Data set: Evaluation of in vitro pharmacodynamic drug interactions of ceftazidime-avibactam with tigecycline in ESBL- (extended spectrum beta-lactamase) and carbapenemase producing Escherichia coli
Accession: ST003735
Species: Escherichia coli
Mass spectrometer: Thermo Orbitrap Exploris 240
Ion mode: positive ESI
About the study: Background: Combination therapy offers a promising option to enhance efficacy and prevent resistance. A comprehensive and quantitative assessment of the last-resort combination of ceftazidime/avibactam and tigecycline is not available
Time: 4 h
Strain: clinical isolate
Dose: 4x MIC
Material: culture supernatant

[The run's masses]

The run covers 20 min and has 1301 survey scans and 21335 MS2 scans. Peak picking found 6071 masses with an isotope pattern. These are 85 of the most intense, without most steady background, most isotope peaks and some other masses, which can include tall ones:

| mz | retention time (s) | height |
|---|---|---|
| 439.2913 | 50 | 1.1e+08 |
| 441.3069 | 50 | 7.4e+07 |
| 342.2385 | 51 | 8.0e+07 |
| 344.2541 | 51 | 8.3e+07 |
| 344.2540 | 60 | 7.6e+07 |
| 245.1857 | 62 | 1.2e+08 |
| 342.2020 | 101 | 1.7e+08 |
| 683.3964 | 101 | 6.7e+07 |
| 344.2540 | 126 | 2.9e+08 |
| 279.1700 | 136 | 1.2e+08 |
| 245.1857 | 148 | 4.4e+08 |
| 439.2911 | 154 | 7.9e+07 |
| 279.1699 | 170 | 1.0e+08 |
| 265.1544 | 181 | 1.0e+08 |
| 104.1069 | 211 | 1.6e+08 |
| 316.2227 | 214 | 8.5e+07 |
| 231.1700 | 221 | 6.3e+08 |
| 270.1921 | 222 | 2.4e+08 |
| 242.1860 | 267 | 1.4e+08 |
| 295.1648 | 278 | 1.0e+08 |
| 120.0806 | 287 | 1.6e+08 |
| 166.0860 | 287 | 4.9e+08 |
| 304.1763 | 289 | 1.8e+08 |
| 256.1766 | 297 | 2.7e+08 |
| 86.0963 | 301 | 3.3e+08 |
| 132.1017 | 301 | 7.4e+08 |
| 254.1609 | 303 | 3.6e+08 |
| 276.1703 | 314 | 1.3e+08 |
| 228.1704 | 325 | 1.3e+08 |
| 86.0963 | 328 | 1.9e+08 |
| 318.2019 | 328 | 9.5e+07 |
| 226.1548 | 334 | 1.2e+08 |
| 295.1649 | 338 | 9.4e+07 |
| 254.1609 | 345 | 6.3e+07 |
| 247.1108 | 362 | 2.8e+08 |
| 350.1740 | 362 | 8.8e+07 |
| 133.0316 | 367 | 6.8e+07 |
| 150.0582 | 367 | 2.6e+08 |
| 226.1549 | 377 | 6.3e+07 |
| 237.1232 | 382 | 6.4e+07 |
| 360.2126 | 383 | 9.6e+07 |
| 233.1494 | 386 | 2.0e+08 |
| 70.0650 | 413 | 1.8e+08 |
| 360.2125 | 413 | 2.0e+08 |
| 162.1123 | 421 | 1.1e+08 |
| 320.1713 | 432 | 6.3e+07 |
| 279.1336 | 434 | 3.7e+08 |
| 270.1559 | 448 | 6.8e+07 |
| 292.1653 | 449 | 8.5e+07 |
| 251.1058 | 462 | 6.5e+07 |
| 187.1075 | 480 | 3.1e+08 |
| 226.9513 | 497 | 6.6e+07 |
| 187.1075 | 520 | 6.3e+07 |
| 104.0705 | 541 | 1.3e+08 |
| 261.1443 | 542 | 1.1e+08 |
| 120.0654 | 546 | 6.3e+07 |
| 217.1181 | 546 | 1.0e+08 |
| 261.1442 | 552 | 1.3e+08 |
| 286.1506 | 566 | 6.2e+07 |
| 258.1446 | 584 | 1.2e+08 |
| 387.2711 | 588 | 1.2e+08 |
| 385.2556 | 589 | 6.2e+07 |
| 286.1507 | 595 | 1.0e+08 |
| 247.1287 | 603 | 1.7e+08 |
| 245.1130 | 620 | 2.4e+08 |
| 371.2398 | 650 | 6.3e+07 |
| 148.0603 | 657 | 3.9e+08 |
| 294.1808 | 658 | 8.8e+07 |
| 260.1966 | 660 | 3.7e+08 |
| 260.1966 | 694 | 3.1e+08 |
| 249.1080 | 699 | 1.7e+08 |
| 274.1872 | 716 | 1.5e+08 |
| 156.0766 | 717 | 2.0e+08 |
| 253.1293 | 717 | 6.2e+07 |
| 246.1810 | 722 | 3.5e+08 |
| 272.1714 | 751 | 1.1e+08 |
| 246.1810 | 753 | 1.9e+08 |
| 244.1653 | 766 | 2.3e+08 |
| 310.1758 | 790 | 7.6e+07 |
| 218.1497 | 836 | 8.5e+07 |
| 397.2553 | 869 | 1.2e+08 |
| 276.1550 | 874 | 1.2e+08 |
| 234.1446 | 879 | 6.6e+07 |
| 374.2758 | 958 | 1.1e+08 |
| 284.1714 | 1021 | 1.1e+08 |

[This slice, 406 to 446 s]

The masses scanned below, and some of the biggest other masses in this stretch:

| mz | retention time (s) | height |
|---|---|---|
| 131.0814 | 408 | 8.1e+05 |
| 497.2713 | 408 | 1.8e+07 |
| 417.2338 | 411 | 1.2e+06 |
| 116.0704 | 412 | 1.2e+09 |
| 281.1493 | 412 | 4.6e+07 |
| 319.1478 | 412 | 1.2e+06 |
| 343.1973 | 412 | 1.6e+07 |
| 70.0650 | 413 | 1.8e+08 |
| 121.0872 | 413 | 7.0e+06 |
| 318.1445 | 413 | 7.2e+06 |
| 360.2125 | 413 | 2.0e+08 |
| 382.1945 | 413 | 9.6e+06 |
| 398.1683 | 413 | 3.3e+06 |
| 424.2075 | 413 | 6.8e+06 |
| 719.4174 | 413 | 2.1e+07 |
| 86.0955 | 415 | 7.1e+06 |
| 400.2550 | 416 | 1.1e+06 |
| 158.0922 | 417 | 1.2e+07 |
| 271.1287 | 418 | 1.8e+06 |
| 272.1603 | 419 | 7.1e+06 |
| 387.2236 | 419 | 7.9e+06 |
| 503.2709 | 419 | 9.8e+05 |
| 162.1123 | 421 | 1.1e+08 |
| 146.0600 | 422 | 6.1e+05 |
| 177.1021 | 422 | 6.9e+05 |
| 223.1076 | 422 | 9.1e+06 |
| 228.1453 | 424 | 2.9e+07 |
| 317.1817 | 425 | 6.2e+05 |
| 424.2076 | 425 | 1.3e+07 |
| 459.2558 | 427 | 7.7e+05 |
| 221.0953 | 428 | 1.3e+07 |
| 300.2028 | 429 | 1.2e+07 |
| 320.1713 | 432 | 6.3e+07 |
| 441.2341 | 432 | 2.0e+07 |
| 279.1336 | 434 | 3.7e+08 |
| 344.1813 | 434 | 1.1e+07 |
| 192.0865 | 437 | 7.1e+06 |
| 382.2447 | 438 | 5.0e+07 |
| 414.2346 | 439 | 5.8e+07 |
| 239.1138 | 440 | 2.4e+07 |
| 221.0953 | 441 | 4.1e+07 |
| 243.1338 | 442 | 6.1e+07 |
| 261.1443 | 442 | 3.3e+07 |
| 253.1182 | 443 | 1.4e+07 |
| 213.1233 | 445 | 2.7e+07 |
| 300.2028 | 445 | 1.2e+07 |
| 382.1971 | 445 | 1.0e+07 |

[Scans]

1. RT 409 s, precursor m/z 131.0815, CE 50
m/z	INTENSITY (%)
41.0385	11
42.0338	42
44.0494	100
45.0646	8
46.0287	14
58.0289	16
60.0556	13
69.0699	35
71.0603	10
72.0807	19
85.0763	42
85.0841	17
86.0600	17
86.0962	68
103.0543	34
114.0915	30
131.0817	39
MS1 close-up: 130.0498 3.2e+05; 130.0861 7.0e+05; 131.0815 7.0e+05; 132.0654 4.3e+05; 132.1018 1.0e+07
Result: Ion C5H11N2O2+, likely [M+H]+ of C5H10N2O2; structure open. Likely class: Carboxylic acids and derivatives.
Peaks:
- 131.0817: C5H11N2O2+ precursor
- 86.0600: C4H8NO+ loss of CH3NO
- 85.0763: C4H9N2+ loss of CH2O2
- 72.0807: C4H10N+ loss of CHNO2
- 71.0603: C3H7N2+ loss of C2H4O2
- 58.0289: C2H4NO+ loss of C3H7NO
- 46.0287: CH4NO+ loss of C4H7NO
- 44.0494: C2H6N+ loss of C3H5NO2
- 42.0338: C2H4N+ loss of C3H7NO2
- 41.0385: C3H5+ loss of C2H6N2O2

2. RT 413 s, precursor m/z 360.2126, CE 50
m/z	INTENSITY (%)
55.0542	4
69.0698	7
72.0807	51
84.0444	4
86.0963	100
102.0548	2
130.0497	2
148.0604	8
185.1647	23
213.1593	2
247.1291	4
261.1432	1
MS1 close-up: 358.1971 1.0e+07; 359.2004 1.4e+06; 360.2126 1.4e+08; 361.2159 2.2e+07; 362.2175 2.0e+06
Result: Tentatively Ile-Val-Glu, CCC(C)C(N)C(=O)NC(C(=O)NC(CCC(=O)O)C(=O)O)C(C)C or a related isomer (C16H29N3O6, [M+H]+). Likely class: Polypeptides.
Peaks:
- 185.1647: C10H21N2O+
- 148.0604: C5H10NO4+
- 86.0963: C5H12N+
- 72.0807: C4H10N+
- 69.0698: C5H9+
Candidates for C16H29N3O6 [M+H]+, with the chance of each:
- 0.42 Ile-Val-Glu, CCC(C)C(N)C(=O)NC(C(=O)NC(CCC(=O)O)C(=O)O)C(C)C
- 0.06 Leu-Val-Glu, CC(C)CC(N)C(=O)NC(C(=O)NC(CCC(=O)O)C(=O)O)C(C)C
- 0.04 Val-Ile-Glu, CCC(C)C(NC(=O)C(N)C(C)C)C(=O)NC(CCC(=O)O)C(=O)O
- 0.48 something else

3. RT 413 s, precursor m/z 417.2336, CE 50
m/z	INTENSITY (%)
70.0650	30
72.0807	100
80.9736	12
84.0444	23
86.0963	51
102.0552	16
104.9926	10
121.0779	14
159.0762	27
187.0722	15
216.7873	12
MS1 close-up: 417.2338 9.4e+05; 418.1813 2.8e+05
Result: Ion C18H33N4O7+, likely [M+H]+ of C18H32N4O7; structure open.
Peaks:
- 187.0722: C7H11N2O4+
- 159.0762: C6H11N2O3+
- 102.0552: C4H8NO2+
- 86.0963: C5H12N+
- 84.0444: C4H6NO+
- 72.0807: C4H10N+
- 70.0650: C4H8N+

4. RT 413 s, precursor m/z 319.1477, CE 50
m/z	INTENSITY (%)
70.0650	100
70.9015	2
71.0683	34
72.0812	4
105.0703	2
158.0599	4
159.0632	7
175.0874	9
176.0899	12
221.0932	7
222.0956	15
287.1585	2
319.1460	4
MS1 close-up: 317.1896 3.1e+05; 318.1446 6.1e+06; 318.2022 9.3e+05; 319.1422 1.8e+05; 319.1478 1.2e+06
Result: Ion C16H20N3O4+, likely [M+H]+ of C16H19N3O4; structure open. Likely class: Carboxylic acids and derivatives. The selected precursor is its M+1 isotope peak.

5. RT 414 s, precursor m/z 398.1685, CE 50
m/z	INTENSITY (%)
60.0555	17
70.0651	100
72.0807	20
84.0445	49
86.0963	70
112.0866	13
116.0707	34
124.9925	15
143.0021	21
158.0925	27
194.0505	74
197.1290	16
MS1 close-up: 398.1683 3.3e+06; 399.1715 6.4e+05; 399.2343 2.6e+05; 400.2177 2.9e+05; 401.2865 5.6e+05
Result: Comes out with scan 2, and together they fit one molecule, C16H29N3O6, as [M+H]+ there and [M+K]+ here. The ion is then C16H29KN3O6+.
Peaks:
- 197.1290: C10H17N2O2+
- 158.0925: C6H12N3O2+
- 116.0707: C5H10NO2+
- 112.0866: C5H10N3+
- 86.0963: C5H12N+
- 84.0445: C4H6NO+
- 72.0807: C4H10N+
- 70.0651: C4H8N+

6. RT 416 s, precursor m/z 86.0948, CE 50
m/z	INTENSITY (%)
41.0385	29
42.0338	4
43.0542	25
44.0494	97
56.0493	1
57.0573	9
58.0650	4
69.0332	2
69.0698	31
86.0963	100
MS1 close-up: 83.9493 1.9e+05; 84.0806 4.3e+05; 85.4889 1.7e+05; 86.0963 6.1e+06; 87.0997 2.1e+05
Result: Ion C5H12N+, likely [M+H]+ of C5H11N; structure open.
Peaks:
- 86.0963: C5H12N+ precursor
- 69.0698: C5H9+ loss of NH3
- 44.0494: C2H6N+ loss of C3H6
- 43.0542: C3H7+ loss of C2H5N
- 42.0338: C2H4N+ loss of C3H8
- 41.0385: C3H5+ loss of C2H7N

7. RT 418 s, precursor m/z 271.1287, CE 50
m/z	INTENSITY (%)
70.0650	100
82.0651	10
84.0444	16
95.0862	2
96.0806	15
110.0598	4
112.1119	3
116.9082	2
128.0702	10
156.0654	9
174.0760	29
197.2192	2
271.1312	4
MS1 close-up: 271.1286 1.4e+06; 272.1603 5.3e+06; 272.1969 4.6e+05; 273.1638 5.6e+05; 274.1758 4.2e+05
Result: Ion C12H19N2O5+, likely [M+H]+ of C12H18N2O5; structure open. Likely class: Carboxylic acids and derivatives.
Peaks:
- 271.1312: C12H19N2O5+ precursor
- 174.0760: C7H12NO4+ loss of C5H7NO
- 156.0654: C7H10NO3+
- 128.0702: C6H10NO2+
- 96.0806: C6H10N+
- 84.0444: C4H6NO+
- 82.0651: C5H8N+
- 70.0650: C4H8N+

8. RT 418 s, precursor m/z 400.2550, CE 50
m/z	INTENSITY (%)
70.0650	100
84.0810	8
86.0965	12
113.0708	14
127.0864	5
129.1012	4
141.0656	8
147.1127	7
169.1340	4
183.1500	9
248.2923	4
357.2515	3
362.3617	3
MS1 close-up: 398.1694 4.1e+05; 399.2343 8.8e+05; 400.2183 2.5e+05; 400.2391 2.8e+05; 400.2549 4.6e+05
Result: Ion C18H34N5O5+, likely [M+H]+ of C18H33N5O5; structure open. Likely class: Polypeptides. The spectrum may be mixed.
Peaks:
- 183.1500: C10H19N2O+
- 169.1340: C9H17N2O+
- 147.1127: C6H15N2O2+
- 141.0656: C6H9N2O2+
- 127.0864: C6H11N2O+
- 113.0708: C5H9N2O+
- 86.0965: C5H12N+
- 84.0810: C5H10N+
- 70.0650: C4H8N+

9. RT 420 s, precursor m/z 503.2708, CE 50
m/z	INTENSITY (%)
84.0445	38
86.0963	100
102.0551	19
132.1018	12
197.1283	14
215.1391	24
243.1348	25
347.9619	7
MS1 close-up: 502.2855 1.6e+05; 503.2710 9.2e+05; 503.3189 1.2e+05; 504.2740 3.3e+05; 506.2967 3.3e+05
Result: Ion C22H39N4O9+, likely [M+H]+ of C22H38N4O9; structure open. Likely class: Polypeptides.
Peaks:
- 243.1348: C11H19N2O4+
- 215.1391: C10H19N2O3+
- 197.1283: C10H17N2O2+
- 132.1018: C6H14NO2+
- 102.0551: C4H8NO2+
- 86.0963: C5H12N+
- 84.0445: C4H6NO+

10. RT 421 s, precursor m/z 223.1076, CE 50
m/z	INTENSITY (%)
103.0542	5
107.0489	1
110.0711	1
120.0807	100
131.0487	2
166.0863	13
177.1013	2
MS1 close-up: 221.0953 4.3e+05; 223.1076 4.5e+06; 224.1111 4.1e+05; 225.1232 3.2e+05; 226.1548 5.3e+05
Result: Ion formula C11H15N2O3+; adduct and structure open. Likely class: Carboxylic acids and derivatives.
Peaks:
- 166.0863: C9H12NO2+ loss of C2H3NO
- 120.0807: C8H10N+
- 103.0542: C8H7+

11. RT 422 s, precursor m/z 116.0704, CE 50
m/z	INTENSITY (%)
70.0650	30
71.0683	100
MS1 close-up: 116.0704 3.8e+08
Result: Ion formula C5H10NO2+; adduct and structure open. Much of the strong signal is not assigned to this ion.

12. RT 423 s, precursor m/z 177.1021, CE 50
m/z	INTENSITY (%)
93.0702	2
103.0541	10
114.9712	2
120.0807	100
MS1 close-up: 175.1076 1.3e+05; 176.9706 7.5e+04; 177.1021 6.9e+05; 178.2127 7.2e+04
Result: Ion formula C10H13N2O+; adduct and structure open. Possibly formed in the source.
Peaks:
- 120.0807: C8H10N+ loss of C2H3NO
- 103.0541: C8H7+ loss of C2H6N2O

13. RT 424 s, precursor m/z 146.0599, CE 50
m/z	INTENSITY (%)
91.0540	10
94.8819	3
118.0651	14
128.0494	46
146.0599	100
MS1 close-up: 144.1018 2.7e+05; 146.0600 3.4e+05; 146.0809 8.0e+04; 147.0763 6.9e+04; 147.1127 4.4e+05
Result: Ion formula C9H8NO+; adduct and structure open. Possibly formed in the source.
Peaks:
- 146.0599: C9H8NO+ precursor
- 128.0494: C9H6N+ loss of H2O
- 118.0651: C8H8N+ loss of CO
- 91.0540: C7H7+ loss of C2HNO

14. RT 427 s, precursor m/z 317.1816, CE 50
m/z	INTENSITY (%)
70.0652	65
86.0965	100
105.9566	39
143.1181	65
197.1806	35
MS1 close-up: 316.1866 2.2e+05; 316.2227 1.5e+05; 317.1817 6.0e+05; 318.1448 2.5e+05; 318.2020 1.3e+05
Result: Ion C13H25N4O5+, likely [M+H]+ of C13H24N4O5; structure open. This scan alone may not settle the call.
Peaks:
- 143.1181: C7H15N2O+
- 86.0965: C5H12N+
- 70.0652: C4H8N+

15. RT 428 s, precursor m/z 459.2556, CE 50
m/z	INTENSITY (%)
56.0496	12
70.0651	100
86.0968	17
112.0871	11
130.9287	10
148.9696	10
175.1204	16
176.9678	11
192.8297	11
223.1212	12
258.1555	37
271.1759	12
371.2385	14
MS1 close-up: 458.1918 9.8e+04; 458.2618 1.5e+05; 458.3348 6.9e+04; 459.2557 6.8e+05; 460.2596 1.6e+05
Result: Tentative composition C19H35N6O7+. This spectrum alone may not be enough to confirm it.
Peaks:
- 271.1759: C12H23N4O3+
- 258.1555: C10H20N5O3+
- 112.0871: C5H10N3+
- 86.0968: C5H12N+
- 70.0651: C4H8N+
- 56.0496: C3H6N+

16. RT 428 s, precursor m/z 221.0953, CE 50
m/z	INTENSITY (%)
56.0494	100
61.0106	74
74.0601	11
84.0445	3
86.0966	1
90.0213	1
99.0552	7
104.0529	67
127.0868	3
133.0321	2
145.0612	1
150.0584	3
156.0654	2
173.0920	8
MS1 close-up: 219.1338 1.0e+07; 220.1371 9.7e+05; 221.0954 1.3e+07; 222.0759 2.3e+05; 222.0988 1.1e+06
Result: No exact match. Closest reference: Methionine, CSCCC(N)C(=O)O ([M+H]+ 150.0583), shifted by +71.0371 (+C3H5NO). Likely C8H16N2O3S, observed as [M+H]+. The link is tentative.
Peaks:
- 173.0920: C7H13N2O3+ loss of CH4S
- 156.0654: C7H10NO3+
- 150.0584: C5H12NO2S+ loss of C3H5NO
- 133.0321: C5H9O2S+ loss of C3H8N2O
- 127.0868: C6H11N2O+ loss of C2H6O2S
- 104.0529: C4H10NS+
- 84.0445: C4H6NO+
- 61.0106: C2H5S+
- 56.0494: C3H6N+

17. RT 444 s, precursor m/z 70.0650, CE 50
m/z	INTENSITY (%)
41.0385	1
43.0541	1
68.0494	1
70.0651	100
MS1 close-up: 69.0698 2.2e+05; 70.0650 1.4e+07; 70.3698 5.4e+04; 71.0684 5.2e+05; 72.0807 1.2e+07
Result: This mass peaks at the same time as that of scan 11, which has this ion among its fragments, so it may be a piece broken off in the ion source. Without that clue: Ion formula C4H8N+; adduct and structure open. Possibly formed in the source.
Peaks:
- 70.0651: C4H8N+ precursor
- 43.0541: C3H7+ loss of HCN
- 41.0385: C3H5+ loss of CH3N

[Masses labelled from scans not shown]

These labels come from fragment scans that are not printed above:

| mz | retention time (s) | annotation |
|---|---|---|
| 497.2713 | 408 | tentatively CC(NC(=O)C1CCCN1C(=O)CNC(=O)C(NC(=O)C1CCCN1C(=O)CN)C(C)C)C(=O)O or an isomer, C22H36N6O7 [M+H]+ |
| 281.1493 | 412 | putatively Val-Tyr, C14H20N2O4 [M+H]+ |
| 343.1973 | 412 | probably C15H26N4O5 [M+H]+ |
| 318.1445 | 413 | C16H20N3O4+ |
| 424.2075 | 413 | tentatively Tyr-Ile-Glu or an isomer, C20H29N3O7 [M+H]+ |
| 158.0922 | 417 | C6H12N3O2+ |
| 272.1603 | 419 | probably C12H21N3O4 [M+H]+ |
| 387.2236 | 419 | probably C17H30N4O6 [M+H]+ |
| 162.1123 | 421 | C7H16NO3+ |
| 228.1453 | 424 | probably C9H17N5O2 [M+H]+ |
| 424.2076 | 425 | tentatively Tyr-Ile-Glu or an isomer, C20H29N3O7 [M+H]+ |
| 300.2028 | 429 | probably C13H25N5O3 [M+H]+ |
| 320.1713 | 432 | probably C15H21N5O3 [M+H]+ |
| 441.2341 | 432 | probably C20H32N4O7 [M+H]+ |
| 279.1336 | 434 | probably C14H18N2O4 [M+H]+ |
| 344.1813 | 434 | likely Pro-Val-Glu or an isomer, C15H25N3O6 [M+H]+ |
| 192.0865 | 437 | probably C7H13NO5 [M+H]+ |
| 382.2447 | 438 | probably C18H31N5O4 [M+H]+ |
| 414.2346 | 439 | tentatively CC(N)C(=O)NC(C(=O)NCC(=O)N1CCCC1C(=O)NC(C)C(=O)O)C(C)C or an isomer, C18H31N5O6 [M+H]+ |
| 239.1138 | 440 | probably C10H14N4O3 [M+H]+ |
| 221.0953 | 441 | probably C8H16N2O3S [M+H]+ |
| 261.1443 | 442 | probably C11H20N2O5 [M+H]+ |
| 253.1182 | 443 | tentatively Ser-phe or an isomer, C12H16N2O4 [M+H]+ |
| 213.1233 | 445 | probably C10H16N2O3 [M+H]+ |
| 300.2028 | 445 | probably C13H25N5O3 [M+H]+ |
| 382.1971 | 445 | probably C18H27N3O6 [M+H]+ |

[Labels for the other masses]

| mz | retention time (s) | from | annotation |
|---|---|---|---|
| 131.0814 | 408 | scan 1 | probably C5H10N2O2 [M+H]+ |
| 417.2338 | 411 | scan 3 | probably C18H32N4O7 [M+H]+ |
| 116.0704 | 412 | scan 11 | probably C5H10NO2+ (the spectrum may be mixed) |
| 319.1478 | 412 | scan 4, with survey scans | probably an isotope peak of 318.1445 |
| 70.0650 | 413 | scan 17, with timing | C4H8N+, probably an in-source fragment of the molecule that gives 116.0704 (C5H10NO2+) |
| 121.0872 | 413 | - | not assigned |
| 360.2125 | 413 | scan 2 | tentatively Ile-Val-Glu or an isomer, C16H29N3O6 [M+H]+ |
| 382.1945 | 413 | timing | probably [M+Na]+ of the molecule that gives 360.2125 (tentatively Ile-Val-Glu or an isomer) |
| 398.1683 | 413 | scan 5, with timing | probably [M+K]+ of the molecule that gives 360.2125 (tentatively Ile-Val-Glu or an isomer) |
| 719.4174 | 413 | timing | probably [2M+H]+ of the molecule that gives 360.2125 (tentatively Ile-Val-Glu or an isomer) |
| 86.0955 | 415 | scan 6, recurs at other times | probably C5H11N [M+H]+ (perhaps background, or a peak's tail) |
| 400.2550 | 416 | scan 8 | probably C18H33N5O5 [M+H]+ (the spectrum may be mixed) |
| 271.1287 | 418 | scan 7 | probably C12H18N2O5 [M+H]+ |
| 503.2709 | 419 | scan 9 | probably C22H38N4O9 [M+H]+ |
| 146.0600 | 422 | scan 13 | C9H8NO+ |
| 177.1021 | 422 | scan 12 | C10H13N2O+ |
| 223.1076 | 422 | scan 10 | C11H15N2O3+ |
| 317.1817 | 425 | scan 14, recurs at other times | probably C13H24N4O5 [M+H]+ (perhaps background, or a peak's tail) |
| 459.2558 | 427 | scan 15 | tentatively C19H35N6O7+ |
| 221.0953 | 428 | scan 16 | probably C8H16N2O3S [M+H]+ |
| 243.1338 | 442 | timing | probably [M+H-H2O]+ of the molecule that gives 261.1443 (C11H20N2O5) |

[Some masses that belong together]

- At 413 s, 4 masses probably come from one molecule, tentatively Ile-Val-Glu or an isomer (C16H29N3O6): 360.2125 [M+H]+, 382.1945 [M+Na]+, 398.1683 [M+K]+ and 719.4174 [2M+H]+.
- At 442 s, 2 masses probably come from one molecule, C11H20N2O5: 261.1443 [M+H]+ and 243.1338 [M+H-H2O]+.